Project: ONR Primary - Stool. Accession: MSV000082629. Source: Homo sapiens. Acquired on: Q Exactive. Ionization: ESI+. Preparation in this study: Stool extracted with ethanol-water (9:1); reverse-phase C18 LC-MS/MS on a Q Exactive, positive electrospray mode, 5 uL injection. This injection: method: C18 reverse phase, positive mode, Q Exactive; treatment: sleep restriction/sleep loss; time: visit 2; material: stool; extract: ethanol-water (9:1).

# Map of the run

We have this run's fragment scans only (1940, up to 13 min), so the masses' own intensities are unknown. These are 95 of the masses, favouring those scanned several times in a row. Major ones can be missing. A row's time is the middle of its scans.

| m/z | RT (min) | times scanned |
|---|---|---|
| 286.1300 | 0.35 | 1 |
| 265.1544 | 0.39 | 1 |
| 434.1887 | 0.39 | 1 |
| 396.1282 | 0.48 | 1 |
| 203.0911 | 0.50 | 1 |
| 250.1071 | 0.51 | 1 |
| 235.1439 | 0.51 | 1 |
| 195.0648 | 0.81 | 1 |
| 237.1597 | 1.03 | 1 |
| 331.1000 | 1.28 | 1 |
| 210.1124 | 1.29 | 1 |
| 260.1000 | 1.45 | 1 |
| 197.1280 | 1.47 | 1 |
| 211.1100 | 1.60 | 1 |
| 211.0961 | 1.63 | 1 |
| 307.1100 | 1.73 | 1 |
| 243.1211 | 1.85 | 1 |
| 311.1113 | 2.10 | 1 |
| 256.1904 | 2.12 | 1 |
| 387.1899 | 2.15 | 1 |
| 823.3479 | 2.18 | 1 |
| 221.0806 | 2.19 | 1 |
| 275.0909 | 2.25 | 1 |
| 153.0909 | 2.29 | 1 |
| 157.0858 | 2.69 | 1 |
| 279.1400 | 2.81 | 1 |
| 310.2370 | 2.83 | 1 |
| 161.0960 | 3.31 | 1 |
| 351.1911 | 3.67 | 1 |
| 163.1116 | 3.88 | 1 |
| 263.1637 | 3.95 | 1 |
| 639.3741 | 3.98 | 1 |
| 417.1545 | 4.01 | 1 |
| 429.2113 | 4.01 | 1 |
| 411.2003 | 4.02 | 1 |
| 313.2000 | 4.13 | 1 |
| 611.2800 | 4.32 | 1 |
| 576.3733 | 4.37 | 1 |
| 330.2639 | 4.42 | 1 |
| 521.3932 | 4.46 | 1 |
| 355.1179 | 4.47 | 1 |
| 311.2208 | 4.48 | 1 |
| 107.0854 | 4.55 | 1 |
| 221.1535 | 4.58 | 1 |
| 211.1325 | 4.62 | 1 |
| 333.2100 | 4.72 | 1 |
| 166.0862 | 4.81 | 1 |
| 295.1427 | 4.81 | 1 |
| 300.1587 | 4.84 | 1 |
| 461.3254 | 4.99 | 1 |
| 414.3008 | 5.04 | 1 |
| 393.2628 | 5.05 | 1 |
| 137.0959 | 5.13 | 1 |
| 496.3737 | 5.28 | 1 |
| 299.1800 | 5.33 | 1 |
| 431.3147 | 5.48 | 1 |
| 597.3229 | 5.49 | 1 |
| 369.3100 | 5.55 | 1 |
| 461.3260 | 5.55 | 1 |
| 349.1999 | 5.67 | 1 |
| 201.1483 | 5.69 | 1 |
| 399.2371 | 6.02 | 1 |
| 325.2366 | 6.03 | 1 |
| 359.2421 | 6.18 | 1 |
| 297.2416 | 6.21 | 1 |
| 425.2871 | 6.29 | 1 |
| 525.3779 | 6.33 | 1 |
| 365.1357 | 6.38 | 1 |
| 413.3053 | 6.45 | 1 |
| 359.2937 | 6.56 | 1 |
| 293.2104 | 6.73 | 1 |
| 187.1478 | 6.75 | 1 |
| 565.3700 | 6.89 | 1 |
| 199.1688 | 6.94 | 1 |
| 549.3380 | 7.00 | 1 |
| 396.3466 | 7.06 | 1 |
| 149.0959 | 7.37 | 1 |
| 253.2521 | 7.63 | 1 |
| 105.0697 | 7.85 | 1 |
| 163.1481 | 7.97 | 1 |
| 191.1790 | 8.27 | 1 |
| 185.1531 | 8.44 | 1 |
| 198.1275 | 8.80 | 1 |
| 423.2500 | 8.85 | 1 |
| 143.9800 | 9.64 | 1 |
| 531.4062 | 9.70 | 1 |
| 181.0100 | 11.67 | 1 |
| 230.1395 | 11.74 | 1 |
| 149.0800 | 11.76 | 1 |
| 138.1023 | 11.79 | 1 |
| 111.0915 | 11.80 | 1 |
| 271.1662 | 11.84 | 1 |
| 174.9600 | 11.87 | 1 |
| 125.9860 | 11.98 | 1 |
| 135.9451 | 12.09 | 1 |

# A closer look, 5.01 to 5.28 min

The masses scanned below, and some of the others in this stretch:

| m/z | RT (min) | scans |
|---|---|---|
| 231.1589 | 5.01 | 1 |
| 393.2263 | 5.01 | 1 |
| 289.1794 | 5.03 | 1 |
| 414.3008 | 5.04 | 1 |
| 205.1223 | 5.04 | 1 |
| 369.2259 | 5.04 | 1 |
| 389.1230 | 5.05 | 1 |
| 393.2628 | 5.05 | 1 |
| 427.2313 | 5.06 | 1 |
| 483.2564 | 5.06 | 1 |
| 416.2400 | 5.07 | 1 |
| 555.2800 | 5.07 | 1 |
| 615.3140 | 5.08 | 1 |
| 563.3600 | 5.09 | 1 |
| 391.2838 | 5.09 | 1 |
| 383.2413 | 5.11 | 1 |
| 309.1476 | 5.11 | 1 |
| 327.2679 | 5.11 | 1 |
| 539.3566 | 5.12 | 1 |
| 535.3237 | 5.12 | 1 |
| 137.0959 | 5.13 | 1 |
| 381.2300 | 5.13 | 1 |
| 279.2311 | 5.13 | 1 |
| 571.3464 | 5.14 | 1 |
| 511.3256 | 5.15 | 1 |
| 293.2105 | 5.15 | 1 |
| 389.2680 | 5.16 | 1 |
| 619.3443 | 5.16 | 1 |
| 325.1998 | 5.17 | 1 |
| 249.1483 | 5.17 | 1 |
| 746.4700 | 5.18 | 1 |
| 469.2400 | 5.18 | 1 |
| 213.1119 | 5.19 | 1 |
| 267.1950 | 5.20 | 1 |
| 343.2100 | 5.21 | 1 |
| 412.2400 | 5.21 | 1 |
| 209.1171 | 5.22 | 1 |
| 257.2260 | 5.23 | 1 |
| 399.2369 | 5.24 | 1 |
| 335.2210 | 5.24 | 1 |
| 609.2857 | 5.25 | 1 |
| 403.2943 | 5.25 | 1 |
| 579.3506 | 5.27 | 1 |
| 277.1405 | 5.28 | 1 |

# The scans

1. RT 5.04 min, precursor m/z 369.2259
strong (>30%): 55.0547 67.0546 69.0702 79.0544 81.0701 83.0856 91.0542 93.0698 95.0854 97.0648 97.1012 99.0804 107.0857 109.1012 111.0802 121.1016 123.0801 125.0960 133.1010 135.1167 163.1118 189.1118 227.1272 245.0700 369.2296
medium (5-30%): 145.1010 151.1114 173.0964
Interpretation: Ranked ion formulas (unconfirmed): C20H33O6+, score 0.71. If C20H33O6+: fragments: 125.0960 C8H13O+, 109.1012 C8H13+, 97.1012 C7H13+, 95.0854 C7H11+, 93.0698 C7H9+, 81.0701 C6H9+. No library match.

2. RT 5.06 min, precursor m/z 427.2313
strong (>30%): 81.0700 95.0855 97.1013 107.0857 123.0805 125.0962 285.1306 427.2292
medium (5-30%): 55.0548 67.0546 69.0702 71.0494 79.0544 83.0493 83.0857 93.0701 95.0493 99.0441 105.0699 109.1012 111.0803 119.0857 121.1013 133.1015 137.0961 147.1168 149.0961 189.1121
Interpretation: By mass alone: 125.0962 C8H13O+, 123.0805 C8H11O+, 107.0857 C8H11+, 95.0855 C7H11+, 81.0700 C6H9+. Formula: undetermined. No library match.

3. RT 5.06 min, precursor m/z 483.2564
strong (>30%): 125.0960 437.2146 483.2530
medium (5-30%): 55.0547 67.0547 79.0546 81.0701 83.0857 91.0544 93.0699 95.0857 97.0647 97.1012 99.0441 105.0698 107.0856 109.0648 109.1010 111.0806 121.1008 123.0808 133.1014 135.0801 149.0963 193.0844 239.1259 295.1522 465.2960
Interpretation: Losses from the precursor: C2H6O to 437.2146. By mass alone: 125.0960 C8H13O+, 107.0856 C8H11+, 97.1012 C7H13+, 95.0857 C7H11+, 81.0701 C6H9+. Ranked ion formulas (unconfirmed): C23H40NaO9+, score 0.13. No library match.

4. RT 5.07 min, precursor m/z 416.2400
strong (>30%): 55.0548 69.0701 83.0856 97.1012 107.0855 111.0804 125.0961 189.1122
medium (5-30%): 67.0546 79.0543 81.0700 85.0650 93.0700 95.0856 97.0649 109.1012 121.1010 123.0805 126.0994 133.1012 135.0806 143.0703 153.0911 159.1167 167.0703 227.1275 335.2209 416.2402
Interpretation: By mass alone: 125.0961 C8H13O+, 107.0855 C8H11+, 97.1012 C7H13+, 83.0856 C6H11+, 55.0548 C4H7+. Formula: undetermined. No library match.

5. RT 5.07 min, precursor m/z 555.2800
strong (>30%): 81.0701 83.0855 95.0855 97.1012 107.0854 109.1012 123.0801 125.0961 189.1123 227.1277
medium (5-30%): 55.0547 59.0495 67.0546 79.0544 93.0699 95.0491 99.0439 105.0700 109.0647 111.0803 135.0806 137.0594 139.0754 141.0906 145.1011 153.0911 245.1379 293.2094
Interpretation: Ranked ion formulas (unconfirmed): C28H43O11+, score 0.58. Top candidate: [M+H]+ of C28H42O11. If C28H43O11+: peaks explained: 125.0961 C8H13O+, 97.1012 C7H13+, 95.0855 C7H11+. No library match.

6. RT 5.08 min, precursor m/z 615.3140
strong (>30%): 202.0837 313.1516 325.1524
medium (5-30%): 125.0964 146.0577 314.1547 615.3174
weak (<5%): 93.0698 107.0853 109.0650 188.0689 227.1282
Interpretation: [M+Na]+ of C33H44N4O6, probably Urobilinogen, CCC1=C(C)C(Cc2[nH]c(Cc3[nH]c(CC4NC(=O)C(C)=C4CC)c(C)c3CCC(=O)O)c(CCC(=O)O)c2C)NC1=O. Estimated probability 0.72. Class: Tetrapyrroles and derivatives.
Ranked candidates for C33H44N4O6 [M+Na]+:
Urobilinogen, CCC1=C(C)C(Cc2[nH]c(Cc3[nH]c(CC4NC(=O)C(C)=C4CC)c(C)c3CCC(=O)O)c(CCC(=O)O)c2C)NC1=O: 0.72
CCC1=C(C)C(Cc2[nH]c(Cc3[nH]c(CC4NC(=O)C(CC)=C4C)c(C)c3CCC(=O)O)c(CCC(=O)O)c2C)NC1=O: 0.08
not listed: 0.20

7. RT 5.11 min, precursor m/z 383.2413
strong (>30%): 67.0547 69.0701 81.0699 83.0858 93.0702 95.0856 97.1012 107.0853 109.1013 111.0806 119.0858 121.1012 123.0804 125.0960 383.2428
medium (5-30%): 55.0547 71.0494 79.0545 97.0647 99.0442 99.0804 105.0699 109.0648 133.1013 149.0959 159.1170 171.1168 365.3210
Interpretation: Fragments: 109.1013 C8H13+, 95.0856 C7H11+. Best ion formula, uncertain: C21H35O6+. Estimated probability 0.63.

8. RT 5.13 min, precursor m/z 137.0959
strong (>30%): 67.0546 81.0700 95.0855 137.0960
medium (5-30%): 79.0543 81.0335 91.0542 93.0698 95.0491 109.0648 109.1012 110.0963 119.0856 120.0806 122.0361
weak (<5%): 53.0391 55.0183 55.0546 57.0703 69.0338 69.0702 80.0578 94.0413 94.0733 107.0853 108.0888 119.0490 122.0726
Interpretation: Losses from the precursor: CO to 109.1012, C2H4 to 109.0648, C2H2O to 95.0855, C2H6O to 91.0542. By mass alone: 109.1012 C8H13+, 95.0855 C7H11+, 93.0698 C7H9+, 81.0700 C6H9+, 67.0546 C5H7+. Formula: undetermined. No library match.

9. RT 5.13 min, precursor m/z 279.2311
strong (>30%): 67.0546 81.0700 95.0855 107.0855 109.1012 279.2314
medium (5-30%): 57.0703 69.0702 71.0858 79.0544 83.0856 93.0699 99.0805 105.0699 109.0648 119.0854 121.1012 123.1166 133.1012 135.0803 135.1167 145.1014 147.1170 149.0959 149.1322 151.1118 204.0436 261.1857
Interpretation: Fragment formulas: 95.0855 C7H11+, 81.0700 C6H9+, 67.0546 C5H7+. Ion formula C18H31O2+; adduct and structure open. Estimated probability 1.00. Class: Fatty Acyls.

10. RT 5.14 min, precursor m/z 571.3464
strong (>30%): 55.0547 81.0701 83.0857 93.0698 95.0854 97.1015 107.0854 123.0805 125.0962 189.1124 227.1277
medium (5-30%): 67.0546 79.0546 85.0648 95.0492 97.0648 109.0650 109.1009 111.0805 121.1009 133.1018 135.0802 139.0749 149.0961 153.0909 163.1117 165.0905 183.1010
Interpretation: Ranked ion formulas (unconfirmed): C30H51O10+, score 0.83. If C30H51O10+: fragments: 227.1277 C12H19O4+, 125.0962 C8H13O+, 107.0854 C8H11+, 97.1015 C7H13+. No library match.

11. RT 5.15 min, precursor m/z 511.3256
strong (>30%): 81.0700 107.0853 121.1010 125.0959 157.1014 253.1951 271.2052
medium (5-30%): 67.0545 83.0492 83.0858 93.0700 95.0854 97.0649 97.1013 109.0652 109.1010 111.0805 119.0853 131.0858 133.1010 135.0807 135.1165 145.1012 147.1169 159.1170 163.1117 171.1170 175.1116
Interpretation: Assigned ions: 271.2052 C19H27O+, 253.1951 C19H25+, 107.0853 C8H11+. Ion formula C28H47O8+; adduct and structure open. Estimated probability 0.95.

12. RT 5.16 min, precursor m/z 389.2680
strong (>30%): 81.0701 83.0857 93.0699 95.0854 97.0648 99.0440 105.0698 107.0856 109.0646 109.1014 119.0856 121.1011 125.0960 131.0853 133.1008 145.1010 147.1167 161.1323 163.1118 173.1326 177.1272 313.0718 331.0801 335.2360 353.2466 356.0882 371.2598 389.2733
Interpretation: Losses from the precursor: 2 H2O to 353.2466, 3 H2O to 335.2360. Fragments: 353.2466 C24H33O2+, 95.0854 C7H11+. Ion formula C24H37O4+; adduct and structure open. Estimated probability 0.99. Class: Steroids and steroid derivatives.

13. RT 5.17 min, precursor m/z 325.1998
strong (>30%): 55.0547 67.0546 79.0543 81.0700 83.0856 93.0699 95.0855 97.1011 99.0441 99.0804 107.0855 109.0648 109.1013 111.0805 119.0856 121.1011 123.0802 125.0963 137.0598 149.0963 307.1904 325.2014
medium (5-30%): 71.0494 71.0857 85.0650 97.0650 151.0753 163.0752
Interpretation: Assigned ions: 95.0855 C7H11+, 81.0700 C6H9+. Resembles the [M+H-H2O]+ spectrum of FA 18:3;O2 (m/z 293.2111); the precursor differs by +O2. Ion formula C18H29O5+. Most simply two more oxygens, position undetermined. The scaffold is a hypothesis.

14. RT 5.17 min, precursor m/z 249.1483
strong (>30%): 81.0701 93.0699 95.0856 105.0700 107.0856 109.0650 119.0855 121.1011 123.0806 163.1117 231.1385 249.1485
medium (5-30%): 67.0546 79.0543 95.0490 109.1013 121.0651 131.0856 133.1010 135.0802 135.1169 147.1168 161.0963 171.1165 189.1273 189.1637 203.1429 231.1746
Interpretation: Assigned product ions: 163.1117 C11H15O+, 107.0856 C8H11+, 93.0699 C7H9+. Ion formula C15H21O3+; adduct and structure open. Estimated probability 1.00.

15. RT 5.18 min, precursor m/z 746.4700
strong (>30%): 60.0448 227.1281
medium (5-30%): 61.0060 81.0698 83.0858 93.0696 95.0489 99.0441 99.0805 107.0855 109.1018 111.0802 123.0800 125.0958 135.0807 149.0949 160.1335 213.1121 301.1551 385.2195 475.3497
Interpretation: By mass alone: 125.0958 C8H13O+, 111.0802 C7H11O+, 107.0855 C8H11+, 83.0858 C6H11+, 60.0448 C2H6NO+. Formula: undetermined. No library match.

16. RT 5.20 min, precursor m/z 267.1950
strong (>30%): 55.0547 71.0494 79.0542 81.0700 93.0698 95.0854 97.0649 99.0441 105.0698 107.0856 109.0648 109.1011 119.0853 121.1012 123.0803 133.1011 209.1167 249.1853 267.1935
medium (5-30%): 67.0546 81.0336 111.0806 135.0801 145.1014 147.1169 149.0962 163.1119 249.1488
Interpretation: Assigned product ions: 249.1853 C16H25O2+, 123.0803 C8H11O+, 107.0856 C8H11+, 95.0854 C7H11+, 93.0698 C7H9+, 81.0700 C6H9+. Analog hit: FA 18:3;O2 | [M+H-H2O]+ | delta -26.0157 | -C2H2. Ion formula C16H27O3+. Treat the relationship as a lead only.

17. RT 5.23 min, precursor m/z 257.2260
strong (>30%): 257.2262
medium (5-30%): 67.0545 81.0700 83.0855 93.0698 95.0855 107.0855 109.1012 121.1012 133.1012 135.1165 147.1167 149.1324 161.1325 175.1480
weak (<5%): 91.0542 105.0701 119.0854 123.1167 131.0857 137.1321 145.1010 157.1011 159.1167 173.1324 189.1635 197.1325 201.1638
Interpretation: Peaks explained: 161.1325 C12H17+, 147.1167 C11H15+, 95.0855 C7H11+. Ion formula C19H29+; adduct and structure open. Estimated probability 1.00. Class: Steroids and steroid derivatives.
Ranked candidates:
Androstane-3,17-diol, CC12CCC3C(CCC4CC(O)CCC43C)C1CCC2O as [M+H-2H2O]+: 0.12
CC12CCCC1C1CC=C3CC(O)CCC3(C)C1CC2 as [M+H-H2O]+: 0.09
CC12CCCC=C1CCC1C2CCC2(C)C(O)CCC12 as [M+H-H2O]+: 0.09
not listed: 0.70

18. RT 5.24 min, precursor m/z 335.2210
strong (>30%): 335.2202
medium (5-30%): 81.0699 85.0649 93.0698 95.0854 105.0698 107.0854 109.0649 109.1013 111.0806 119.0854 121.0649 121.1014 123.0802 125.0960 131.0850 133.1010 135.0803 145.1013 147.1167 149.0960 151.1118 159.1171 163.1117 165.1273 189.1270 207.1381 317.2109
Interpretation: Fragment formulas: 317.2109 C20H29O3+, 125.0960 C8H13O+, 123.0802 C8H11O+, 107.0854 C8H11+, 95.0854 C7H11+, 93.0698 C7H9+. Ion formula C20H31O4+; adduct and structure open. Estimated probability 1.00.

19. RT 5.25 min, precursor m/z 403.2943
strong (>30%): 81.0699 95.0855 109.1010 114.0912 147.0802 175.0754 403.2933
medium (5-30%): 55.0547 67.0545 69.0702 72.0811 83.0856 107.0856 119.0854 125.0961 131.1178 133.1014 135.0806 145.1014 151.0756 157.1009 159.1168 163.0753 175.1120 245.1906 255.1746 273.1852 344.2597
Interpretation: Best ion formula, uncertain: C24H39N2O3+. This ion alone may not settle the call. Estimated probability 0.62.

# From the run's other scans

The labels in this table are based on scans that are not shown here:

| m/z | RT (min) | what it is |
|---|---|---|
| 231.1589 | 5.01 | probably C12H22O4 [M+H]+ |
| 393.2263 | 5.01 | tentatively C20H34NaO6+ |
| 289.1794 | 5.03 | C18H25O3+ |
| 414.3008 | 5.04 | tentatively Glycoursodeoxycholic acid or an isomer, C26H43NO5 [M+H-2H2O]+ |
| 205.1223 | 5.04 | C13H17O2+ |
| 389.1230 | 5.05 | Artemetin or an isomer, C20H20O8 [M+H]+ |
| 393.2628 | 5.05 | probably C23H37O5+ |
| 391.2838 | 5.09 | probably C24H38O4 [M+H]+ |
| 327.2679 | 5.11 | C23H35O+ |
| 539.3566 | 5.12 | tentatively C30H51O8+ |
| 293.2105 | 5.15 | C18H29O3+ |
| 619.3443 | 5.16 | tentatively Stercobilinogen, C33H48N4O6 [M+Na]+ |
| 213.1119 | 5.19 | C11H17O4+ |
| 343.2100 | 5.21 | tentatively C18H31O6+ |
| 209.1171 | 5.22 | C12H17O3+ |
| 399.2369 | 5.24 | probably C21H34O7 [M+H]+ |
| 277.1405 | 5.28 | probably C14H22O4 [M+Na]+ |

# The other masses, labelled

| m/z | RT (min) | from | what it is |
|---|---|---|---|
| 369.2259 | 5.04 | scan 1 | unknown |
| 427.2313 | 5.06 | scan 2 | unknown |
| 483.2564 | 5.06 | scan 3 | unknown |
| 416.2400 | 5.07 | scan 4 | unknown |
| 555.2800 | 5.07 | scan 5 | unknown |
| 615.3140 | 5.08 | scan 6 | likely Urobilinogen, C33H44N4O6 [M+Na]+ |
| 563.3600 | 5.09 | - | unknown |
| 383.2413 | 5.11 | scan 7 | tentatively C21H35O6+ |
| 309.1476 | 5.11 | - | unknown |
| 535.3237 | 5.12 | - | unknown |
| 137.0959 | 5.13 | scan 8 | unknown |
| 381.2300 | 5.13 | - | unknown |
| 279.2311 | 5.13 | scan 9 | C18H31O2+ |
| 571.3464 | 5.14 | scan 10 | unknown |
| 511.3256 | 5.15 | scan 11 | C28H47O8+ |
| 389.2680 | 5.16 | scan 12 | C24H37O4+ |
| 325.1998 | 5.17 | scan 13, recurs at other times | C18H29O5+ (perhaps background, or a peak's tail) |
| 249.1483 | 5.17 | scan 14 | C15H21O3+ |
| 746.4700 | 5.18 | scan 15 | unknown |
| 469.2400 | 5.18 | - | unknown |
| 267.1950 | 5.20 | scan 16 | C16H27O3+ |
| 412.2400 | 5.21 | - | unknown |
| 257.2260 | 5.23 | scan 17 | C19H29+ |
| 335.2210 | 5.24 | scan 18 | C20H31O4+ |
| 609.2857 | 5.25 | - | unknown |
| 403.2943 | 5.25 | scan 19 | tentatively C24H39N2O3+ |
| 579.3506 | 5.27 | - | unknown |